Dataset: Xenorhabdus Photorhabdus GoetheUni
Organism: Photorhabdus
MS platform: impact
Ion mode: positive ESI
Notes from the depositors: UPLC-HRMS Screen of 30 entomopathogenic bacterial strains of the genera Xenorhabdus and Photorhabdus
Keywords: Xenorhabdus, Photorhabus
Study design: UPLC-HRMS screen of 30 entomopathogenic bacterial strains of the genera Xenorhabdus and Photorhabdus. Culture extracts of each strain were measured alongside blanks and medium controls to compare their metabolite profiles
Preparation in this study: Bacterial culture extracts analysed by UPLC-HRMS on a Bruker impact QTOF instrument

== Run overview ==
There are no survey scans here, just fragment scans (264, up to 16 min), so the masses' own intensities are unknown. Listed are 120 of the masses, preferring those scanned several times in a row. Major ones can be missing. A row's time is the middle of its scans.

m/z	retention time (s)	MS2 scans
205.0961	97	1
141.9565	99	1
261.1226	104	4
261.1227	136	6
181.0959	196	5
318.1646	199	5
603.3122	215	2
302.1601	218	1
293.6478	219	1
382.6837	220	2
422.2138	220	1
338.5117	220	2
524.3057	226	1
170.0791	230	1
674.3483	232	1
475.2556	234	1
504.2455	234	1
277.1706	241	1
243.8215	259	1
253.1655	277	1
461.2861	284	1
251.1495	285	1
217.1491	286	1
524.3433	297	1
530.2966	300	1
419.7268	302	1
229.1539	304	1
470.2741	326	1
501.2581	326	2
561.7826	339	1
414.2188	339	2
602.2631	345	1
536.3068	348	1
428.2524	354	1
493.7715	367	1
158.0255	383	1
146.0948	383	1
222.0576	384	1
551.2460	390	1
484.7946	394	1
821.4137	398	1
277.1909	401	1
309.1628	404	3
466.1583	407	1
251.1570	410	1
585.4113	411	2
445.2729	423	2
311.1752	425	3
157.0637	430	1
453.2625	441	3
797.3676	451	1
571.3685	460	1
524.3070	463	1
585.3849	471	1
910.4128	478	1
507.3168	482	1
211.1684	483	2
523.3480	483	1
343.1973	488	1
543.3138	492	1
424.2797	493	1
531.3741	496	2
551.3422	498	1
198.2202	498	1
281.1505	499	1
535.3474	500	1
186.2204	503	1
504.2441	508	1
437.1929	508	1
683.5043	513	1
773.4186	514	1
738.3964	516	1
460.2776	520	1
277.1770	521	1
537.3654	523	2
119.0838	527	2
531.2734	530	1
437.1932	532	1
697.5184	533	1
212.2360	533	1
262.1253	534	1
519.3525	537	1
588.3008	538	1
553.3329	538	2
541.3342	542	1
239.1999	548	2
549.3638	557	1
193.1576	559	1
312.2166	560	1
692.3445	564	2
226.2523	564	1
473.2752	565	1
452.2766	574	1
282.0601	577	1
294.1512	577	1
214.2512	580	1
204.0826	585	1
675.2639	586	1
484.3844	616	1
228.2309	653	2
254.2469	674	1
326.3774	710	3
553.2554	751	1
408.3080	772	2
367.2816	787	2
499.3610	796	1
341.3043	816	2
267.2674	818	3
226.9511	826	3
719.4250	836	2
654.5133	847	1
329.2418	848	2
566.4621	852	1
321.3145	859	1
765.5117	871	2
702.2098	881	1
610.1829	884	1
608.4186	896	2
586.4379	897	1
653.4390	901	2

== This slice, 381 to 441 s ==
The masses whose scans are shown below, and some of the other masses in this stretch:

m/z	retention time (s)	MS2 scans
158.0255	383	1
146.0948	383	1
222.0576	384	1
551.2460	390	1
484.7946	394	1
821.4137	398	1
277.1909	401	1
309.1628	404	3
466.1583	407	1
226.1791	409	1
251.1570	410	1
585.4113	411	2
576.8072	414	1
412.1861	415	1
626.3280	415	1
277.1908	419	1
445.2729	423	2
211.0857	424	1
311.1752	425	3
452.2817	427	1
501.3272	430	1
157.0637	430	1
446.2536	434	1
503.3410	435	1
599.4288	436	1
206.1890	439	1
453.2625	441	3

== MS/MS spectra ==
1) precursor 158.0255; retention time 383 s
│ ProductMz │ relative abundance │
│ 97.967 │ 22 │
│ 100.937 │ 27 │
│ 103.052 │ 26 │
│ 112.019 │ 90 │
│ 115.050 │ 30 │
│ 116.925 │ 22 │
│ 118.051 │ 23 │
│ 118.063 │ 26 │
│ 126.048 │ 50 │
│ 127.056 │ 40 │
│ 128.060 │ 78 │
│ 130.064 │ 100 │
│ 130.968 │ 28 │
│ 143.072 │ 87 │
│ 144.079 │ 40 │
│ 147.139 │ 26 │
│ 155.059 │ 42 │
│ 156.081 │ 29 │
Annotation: Neutral losses: CH2O2 to 112.019.

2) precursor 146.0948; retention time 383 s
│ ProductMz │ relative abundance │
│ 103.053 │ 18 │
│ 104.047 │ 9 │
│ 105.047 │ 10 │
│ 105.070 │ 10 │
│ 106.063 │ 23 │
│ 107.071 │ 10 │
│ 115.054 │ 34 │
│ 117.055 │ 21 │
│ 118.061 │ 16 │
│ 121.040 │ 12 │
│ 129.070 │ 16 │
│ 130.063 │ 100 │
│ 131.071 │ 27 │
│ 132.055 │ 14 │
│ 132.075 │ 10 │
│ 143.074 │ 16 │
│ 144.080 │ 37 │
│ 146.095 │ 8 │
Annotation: Best ion formula, uncertain: C10H12N+. Confidence 0.87.
Peak assignments:
- m/z 146.095 C10H12N+ precursor
- m/z 130.063 C9H8N+ loss of CH4
- m/z 129.070 C10H9+ loss of NH3
- m/z 115.054 C9H7+ loss of CH5N
- m/z 106.063 C7H8N+ loss of C3H4
- m/z 105.070 C8H9+ loss of C2H3N
- m/z 104.047 C7H6N+ loss of C3H6
- m/z 103.053 C8H7+ loss of C2H5N

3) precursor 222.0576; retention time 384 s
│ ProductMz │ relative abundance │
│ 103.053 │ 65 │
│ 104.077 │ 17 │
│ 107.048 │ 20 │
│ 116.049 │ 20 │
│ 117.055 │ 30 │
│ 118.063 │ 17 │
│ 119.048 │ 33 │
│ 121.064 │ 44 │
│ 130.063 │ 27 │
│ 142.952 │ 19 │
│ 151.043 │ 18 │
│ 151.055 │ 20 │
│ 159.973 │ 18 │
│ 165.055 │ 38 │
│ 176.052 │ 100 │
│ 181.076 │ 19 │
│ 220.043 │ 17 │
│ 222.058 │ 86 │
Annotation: Best ion formula, uncertain: C11H12NO2S+. Confidence 0.61.
Peak assignments:
- m/z 222.058 C11H12NO2S+ precursor
- m/z 176.052 C10H10NS+ loss of CH2O2
- m/z 151.055 C9H11S+ loss of C2HNO2
- m/z 130.063 C9H8N+ loss of C2H4O2S
- m/z 121.064 C8H9O+
- m/z 119.048 C8H7O+
- m/z 118.063 C8H8N+
- m/z 116.049 C8H6N+
- m/z 107.048 C7H7O+
- m/z 103.053 C8H7+

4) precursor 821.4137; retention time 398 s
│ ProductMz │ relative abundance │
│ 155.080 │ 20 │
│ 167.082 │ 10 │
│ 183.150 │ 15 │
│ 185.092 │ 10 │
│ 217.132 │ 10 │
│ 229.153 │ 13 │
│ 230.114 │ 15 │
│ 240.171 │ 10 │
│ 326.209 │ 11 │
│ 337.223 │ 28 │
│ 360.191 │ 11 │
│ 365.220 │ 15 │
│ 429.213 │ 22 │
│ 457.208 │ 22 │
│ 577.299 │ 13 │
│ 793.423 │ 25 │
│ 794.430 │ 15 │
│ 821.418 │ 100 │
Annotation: Likely formula C41H56N8O10 ([M+H]+, ion C41H57N8O10+). Confidence 0.78.
Peak assignments:
- m/z 821.418 C41H57N8O10+ precursor
- m/z 793.423 C40H57N8O9+ loss of CO
- m/z 229.153 C11H21N2O3+
- m/z 217.132 C13H17N2O+
- m/z 185.092 C8H13N2O3+
- m/z 167.082 C13H11+
- m/z 155.080 C7H11N2O2+

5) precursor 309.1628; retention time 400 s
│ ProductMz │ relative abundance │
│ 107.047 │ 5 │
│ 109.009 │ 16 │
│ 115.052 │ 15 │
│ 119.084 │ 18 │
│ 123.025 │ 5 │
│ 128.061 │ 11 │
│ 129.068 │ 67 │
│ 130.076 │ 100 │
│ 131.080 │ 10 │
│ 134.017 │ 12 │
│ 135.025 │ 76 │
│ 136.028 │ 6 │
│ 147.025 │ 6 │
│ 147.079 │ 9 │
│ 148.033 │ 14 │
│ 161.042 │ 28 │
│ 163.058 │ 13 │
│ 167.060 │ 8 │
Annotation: Tentative formulas, best first: C16H25N2O2S+ 0.39; C13H29N2O2S2+ 0.15.

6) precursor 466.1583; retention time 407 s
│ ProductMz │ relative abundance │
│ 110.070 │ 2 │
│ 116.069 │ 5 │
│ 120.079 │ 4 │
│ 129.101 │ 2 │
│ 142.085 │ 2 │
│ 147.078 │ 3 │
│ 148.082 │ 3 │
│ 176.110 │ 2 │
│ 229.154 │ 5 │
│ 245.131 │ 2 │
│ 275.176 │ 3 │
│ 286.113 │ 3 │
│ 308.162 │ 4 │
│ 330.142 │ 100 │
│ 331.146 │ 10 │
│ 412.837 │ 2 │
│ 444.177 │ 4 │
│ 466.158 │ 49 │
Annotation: Best ion formula, uncertain: C22H25N3NaO7+. Another ion of the same compound would help confirm this. Confidence 0.54.
Peak assignments:
- m/z 466.158 C22H25N3NaO7+ precursor
- m/z 120.079 C8H10N+
- m/z 116.069 C5H10NO2+

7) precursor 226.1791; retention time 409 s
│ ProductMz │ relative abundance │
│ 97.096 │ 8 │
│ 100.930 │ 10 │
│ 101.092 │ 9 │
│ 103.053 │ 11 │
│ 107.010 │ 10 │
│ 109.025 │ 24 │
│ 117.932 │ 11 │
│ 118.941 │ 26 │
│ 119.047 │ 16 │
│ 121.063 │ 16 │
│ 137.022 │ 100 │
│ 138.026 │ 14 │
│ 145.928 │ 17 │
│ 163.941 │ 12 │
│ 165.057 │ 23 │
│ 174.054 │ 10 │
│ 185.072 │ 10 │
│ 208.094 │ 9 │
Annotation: Best ion formula, uncertain: C13H24NO2+. A better scan would help confirm this. Much of the strong signal is not assigned to this ion.

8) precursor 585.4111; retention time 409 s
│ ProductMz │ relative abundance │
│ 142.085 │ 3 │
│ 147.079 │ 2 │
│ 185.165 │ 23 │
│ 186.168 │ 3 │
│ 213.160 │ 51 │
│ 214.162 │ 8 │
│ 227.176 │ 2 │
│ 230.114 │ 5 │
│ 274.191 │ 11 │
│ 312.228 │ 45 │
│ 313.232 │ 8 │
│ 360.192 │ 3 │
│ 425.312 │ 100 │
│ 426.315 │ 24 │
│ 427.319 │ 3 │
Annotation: [M+H]+ of C32H52N6O4; a weak lead is Rhabdopeptide 7, CNC(C(=O)NC(C(=O)NC(C(=O)N(C)C(C(=O)NCCc1c[nH]c2ccccc12)C(C)C)C(C)C)C(C)C)C(C)C or something close to it. Confidence 0.50.
Peak assignments:
- m/z 274.191 C16H24N3O+
- m/z 185.165 C10H21N2O+
Structure candidates for C32H52N6O4 [M+H]+, most likely first:
- Rhabdopeptide 7, CNC(C(=O)NC(C(=O)NC(C(=O)N(C)C(C(=O)NCCc1c[nH]c2ccccc12)C(C)C)C(C)C)C(C)C)C(C)C (13%)
- not listed (87%)

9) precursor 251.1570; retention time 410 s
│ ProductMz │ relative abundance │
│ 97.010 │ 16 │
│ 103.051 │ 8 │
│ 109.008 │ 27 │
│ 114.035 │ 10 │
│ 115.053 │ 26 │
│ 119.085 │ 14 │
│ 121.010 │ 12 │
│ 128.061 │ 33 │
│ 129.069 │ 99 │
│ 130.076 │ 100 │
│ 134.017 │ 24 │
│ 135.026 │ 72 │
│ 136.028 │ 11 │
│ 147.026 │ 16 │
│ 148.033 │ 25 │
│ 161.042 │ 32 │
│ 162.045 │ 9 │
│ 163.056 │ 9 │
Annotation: Tentative formulas, best first: C14H23N2S+ 0.89. The first would be C14H22N2S as [M+H]+. If C14H23N2S+: fragment formulas: 163.056 C10H11S+, 135.026 C8H7S+, 129.069 C10H9+, 121.010 C7H5S+, 119.085 C9H11+, 115.053 C9H7+, 109.008 C6H5S+, 97.010 C5H5S+.

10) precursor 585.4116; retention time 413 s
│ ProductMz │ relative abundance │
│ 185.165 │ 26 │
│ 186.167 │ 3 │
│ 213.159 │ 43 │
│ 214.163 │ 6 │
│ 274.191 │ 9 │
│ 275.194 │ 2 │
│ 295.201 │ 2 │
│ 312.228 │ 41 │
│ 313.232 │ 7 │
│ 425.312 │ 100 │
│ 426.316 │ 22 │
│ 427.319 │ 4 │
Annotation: [M+H]+ of C32H52N6O4; a weak lead is Rhabdopeptide 7, CNC(C(=O)NC(C(=O)NC(C(=O)N(C)C(C(=O)NCCc1c[nH]c2ccccc12)C(C)C)C(C)C)C(C)C)C(C)C or something close to it. Confidence 0.50.
Peak assignments:
- m/z 274.191 C16H24N3O+
- m/z 185.165 C10H21N2O+
Structure candidates for C32H52N6O4 [M+H]+, most likely first:
- Rhabdopeptide 7, CNC(C(=O)NC(C(=O)NC(C(=O)N(C)C(C(=O)NCCc1c[nH]c2ccccc12)C(C)C)C(C)C)C(C)C)C(C)C (13%)
- not listed (87%)

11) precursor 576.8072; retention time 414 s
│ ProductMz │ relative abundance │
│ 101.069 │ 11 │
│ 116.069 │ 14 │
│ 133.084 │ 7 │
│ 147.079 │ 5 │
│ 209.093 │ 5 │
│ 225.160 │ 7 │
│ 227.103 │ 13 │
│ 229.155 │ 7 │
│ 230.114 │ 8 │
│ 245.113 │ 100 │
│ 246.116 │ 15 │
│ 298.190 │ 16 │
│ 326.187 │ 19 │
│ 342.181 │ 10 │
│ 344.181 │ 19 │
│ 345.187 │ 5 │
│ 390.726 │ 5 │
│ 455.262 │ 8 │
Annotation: Small ions: 116.069 C5H10NO2+, 101.069 C4H9N2O+.

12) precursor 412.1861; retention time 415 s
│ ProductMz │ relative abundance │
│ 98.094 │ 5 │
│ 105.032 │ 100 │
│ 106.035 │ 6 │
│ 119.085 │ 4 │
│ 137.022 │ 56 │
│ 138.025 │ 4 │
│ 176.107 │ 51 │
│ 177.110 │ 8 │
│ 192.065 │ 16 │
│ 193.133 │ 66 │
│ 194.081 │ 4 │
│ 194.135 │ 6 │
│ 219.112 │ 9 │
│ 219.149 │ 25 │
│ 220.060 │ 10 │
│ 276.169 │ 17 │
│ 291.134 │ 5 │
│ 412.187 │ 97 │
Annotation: Likely formula C22H25N3O5 ([M+H]+, ion C22H26N3O5+). Confidence 0.83.
Peak assignments:
- m/z 412.187 C22H26N3O5+ precursor
- m/z 220.060 C11H10NO4+
- m/z 219.149 C13H19N2O+
- m/z 193.133 C11H17N2O+
- m/z 192.065 C10H10NO3+
- m/z 176.107 C11H14NO+
- m/z 137.022 C7H5O3+
- m/z 105.032 C7H5O+
- m/z 98.094 C6H12N+
Structure candidates for C22H25N3O5 [M+H]+, most likely first:
- CC1OC(c2cccc(O)c2O)=NC1C(=O)NCCCCNC(=O)c1ccccc1 (in silico) (22%)
- not listed (78%)

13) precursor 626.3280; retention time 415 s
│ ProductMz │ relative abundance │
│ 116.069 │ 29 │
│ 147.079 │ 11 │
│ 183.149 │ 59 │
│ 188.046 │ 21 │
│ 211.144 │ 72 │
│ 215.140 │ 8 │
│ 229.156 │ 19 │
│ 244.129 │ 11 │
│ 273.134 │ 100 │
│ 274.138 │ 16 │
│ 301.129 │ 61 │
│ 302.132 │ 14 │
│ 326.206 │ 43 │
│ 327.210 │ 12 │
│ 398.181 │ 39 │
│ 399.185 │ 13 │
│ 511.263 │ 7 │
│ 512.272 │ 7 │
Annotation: Likely formula C31H43N7O7 ([M+H]+, ion C31H44N7O7+). Confidence 0.82.
Peak assignments:
- m/z 398.181 C20H24N5O4+
- m/z 229.156 C16H21O+
- m/z 215.140 C15H19O+
- m/z 183.149 C10H19N2O+
- m/z 147.079 C10H11O+
- m/z 116.069 C5H10NO2+

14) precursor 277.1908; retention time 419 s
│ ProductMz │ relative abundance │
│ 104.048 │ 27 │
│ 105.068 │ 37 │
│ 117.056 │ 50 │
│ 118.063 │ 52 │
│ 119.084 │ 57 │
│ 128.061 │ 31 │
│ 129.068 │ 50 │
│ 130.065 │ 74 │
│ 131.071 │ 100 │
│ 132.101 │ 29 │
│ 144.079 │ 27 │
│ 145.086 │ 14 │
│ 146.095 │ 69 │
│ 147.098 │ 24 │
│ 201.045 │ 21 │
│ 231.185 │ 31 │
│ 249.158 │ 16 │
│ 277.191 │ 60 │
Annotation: Best ion formula, uncertain: C16H25N2O2+. Confidence 0.69.
Peak assignments:
- m/z 277.191 C16H25N2O2+ precursor
- m/z 249.158 C14H21N2O2+ loss of C2H4
- m/z 231.185 C15H23N2+ loss of CH2O2
- m/z 146.095 C10H12N+
- m/z 144.079 C10H10N+
- m/z 132.101 C6H14NO2+
- m/z 130.065 C9H8N+
- m/z 129.068 C10H9+
- m/z 119.084 C9H11+
- m/z 118.063 C8H8N+
- m/z 105.068 C8H9+
- m/z 104.048 C7H6N+

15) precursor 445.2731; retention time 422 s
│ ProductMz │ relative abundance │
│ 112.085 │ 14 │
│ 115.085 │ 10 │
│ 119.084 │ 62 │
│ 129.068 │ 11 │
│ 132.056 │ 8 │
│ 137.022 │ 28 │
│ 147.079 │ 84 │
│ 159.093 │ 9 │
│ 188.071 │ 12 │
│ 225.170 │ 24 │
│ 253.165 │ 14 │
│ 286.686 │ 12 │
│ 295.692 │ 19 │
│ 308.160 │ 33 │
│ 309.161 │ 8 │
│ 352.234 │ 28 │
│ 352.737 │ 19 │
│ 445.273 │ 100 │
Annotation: Small ions: 115.085 C5H11N2O+.

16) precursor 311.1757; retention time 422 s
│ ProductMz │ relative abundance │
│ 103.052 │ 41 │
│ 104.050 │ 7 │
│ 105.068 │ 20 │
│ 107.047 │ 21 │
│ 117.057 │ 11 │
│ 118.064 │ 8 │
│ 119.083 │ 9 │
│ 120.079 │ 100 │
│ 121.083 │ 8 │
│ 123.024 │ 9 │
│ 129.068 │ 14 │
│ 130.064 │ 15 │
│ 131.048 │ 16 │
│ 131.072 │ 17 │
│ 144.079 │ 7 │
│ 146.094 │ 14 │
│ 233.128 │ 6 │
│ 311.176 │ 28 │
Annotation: Likely formula C19H22N2O2 ([M+H]+, ion C19H23N2O2+). Confidence 0.77. Class: Carboxylic acids and derivatives.
Peak assignments:
- m/z 311.176 C19H23N2O2+ precursor
- m/z 146.094 C10H12N+
- m/z 144.079 C10H10N+
- m/z 131.048 C9H7O+
- m/z 130.064 C9H8N+
- m/z 129.068 C10H9+
- m/z 120.079 C8H10N+
- m/z 119.083 C9H11+
- m/z 118.064 C8H8N+
- m/z 107.047 C7H7O+
- m/z 105.068 C8H9+
- m/z 104.050 C7H6N+
- m/z 103.052 C8H7+

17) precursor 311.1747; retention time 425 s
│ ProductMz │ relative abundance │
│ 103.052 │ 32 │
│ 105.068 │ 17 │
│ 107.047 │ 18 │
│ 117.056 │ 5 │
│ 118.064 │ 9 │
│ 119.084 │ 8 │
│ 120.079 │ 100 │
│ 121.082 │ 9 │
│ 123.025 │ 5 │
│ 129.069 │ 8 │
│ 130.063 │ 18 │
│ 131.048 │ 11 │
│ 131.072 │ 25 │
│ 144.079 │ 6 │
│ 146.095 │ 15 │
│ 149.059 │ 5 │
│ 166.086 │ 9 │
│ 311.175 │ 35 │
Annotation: Likely formula C19H22N2O2 ([M+H]+, ion C19H23N2O2+). Confidence 0.78. Class: Carboxylic acids and derivatives.
Peak assignments:
- m/z 311.175 C19H23N2O2+ precursor
- m/z 166.086 C9H12NO2+
- m/z 149.059 C9H9O2+
- m/z 146.095 C10H12N+
- m/z 144.079 C10H10N+
- m/z 131.048 C9H7O+
- m/z 130.063 C9H8N+
- m/z 129.069 C10H9+
- m/z 120.079 C8H10N+
- m/z 119.084 C9H11+
- m/z 118.064 C8H8N+
- m/z 107.047 C7H7O+
- m/z 105.068 C8H9+
- m/z 103.052 C8H7+

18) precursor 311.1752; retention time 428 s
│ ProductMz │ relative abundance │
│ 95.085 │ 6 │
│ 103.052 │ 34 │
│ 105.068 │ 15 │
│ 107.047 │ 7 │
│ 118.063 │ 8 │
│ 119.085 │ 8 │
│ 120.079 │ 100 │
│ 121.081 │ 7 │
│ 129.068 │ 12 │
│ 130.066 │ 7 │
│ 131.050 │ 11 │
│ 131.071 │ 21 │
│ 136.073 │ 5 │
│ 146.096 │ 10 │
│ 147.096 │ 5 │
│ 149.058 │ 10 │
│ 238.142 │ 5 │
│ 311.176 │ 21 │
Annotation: Likely formula C19H22N2O2 ([M+H]+, ion C19H23N2O2+). Confidence 0.75.
Peak assignments:
- m/z 149.058 C9H9O2+
- m/z 146.096 C10H12N+
- m/z 136.073 C8H10NO+
- m/z 129.068 C10H9+
- m/z 120.079 C8H10N+
- m/z 119.085 C9H11+
- m/z 118.063 C8H8N+
- m/z 107.047 C7H7O+
- m/z 105.068 C8H9+
- m/z 103.052 C8H7+
- m/z 95.085 C7H11+

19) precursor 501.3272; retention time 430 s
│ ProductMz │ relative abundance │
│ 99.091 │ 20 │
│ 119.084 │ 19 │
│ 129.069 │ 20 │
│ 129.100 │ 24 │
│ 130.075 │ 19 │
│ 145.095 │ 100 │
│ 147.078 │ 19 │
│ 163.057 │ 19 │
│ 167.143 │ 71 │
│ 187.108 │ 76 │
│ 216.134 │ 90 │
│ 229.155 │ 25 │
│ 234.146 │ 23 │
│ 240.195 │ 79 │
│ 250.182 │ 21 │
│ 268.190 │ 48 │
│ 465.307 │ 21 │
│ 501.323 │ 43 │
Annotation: Tentative formulas, best first: C29H45N2O5+ 0.26. Neutral losses: 2 H2O to 465.307. Small ions: 167.143 C11H19O+, 99.091 C5H11N2+.

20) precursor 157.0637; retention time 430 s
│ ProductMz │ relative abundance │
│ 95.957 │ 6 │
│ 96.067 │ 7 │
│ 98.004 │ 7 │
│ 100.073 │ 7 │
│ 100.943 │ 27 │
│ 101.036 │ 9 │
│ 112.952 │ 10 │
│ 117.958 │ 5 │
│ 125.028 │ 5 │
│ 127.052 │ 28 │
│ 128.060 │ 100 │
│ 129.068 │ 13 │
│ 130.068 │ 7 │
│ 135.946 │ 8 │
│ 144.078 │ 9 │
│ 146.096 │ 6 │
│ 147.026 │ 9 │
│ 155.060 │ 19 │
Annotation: Composition C11H9O+; not identified further. A better scan would help confirm this. Confidence 0.98.
Peak assignments:
- m/z 129.068 C10H9+ loss of CO
- m/z 127.052 C10H7+ loss of CH2O
- m/z 101.036 C8H5+ loss of C3H4O

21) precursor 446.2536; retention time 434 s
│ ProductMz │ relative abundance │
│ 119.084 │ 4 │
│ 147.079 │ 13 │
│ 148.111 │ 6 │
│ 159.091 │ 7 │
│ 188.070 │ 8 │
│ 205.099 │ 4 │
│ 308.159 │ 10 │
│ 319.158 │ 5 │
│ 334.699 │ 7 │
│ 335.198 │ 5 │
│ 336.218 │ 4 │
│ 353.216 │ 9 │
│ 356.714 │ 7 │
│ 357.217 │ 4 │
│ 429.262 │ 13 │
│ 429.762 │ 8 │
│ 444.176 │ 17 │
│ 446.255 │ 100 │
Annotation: No confident match or formula.

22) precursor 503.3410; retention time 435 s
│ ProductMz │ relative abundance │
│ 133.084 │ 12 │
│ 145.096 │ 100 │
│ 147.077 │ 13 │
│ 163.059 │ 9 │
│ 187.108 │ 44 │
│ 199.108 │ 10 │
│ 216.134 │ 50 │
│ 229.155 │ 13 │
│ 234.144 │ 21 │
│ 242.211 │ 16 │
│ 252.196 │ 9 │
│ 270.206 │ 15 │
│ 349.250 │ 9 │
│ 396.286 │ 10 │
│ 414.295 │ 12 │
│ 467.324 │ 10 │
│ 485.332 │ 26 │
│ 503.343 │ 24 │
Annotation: Tentative formulas, best first: C29H47N2O5+ 0.35.

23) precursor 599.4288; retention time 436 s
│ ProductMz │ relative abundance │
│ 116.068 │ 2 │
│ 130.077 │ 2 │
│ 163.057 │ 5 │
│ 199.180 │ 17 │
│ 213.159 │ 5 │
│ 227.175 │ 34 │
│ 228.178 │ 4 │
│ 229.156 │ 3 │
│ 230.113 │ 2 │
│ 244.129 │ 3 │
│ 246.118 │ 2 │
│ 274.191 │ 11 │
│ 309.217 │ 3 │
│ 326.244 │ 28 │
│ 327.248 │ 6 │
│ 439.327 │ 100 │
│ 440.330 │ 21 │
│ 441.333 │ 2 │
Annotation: [M+H]+ of C33H54N6O4; a weak lead is Rhabdopeptide 8, CNC(C(=O)NC(CC(C)C)C(=O)NC(C(=O)N(C)C(C(=O)NCCc1c[nH]c2ccccc12)C(C)C)C(C)C)C(C)C or something close to it. Confidence 0.51.
Peak assignments:
- m/z 274.191 C16H24N3O+
- m/z 213.159 C11H21N2O2+
- m/z 199.180 C11H23N2O+
Structure candidates for C33H54N6O4 [M+H]+, most likely first:
- Rhabdopeptide 8, CNC(C(=O)NC(CC(C)C)C(=O)NC(C(=O)N(C)C(C(=O)NCCc1c[nH]c2ccccc12)C(C)C)C(C)C)C(C)C (21%)
- Rhabdopeptide I, CNC(C(=O)NC(C(=O)N(C)C(C(=O)N(C)C(C(=O)NCCc1c[nH]c2ccccc12)C(C)C)C(C)C)C(C)C)C(C)C (5%)
- CC(C)C(NC(=O)C(C(C)C)N(C)C)C(=O)NC(C(=O)N(C)C(C(=O)NCCc1c[nH]c2ccccc12)C(C)C)C(C)C (in silico) (3%)
- not listed (71%)

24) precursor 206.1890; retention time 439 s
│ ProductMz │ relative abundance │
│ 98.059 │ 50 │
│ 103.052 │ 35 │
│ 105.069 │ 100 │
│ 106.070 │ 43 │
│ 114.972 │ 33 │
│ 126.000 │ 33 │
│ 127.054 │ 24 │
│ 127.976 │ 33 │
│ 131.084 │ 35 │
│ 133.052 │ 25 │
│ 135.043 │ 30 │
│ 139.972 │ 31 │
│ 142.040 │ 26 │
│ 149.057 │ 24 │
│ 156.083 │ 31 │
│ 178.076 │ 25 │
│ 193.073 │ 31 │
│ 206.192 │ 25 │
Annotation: Best ion formula, uncertain: C14H24N+. A better scan would help confirm this. Much of the strong signal is not assigned to this ion.

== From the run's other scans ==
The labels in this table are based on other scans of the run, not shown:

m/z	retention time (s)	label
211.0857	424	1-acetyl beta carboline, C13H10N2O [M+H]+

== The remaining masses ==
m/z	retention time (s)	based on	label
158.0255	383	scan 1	no label
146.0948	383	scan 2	tentatively C10H12N+
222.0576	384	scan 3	tentatively C11H12NO2S+
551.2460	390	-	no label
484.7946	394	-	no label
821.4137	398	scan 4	probably C41H56N8O10 [M+H]+
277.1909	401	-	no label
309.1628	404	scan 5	no label
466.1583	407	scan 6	tentatively C22H25N3NaO7+
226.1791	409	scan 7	tentatively C13H24NO2+ (the spectrum may be mixed)
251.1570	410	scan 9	no label
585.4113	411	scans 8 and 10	tentatively Rhabdopeptide 7 or an isomer, C32H52N6O4 [M+H]+
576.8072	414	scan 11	no label
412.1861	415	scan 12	probably C22H25N3O5 [M+H]+
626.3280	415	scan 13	probably C31H43N7O7 [M+H]+
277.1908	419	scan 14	tentatively C16H25N2O2+
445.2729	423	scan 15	no label
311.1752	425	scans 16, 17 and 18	probably C19H22N2O2 [M+H]+
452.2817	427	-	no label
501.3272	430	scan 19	no label
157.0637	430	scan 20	probably C11H9O+
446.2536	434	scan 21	no label
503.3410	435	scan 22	no label
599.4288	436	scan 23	tentatively Rhabdopeptide 8 or an isomer, C33H54N6O4 [M+H]+
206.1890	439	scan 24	tentatively C14H24N+ (the spectrum may be mixed)
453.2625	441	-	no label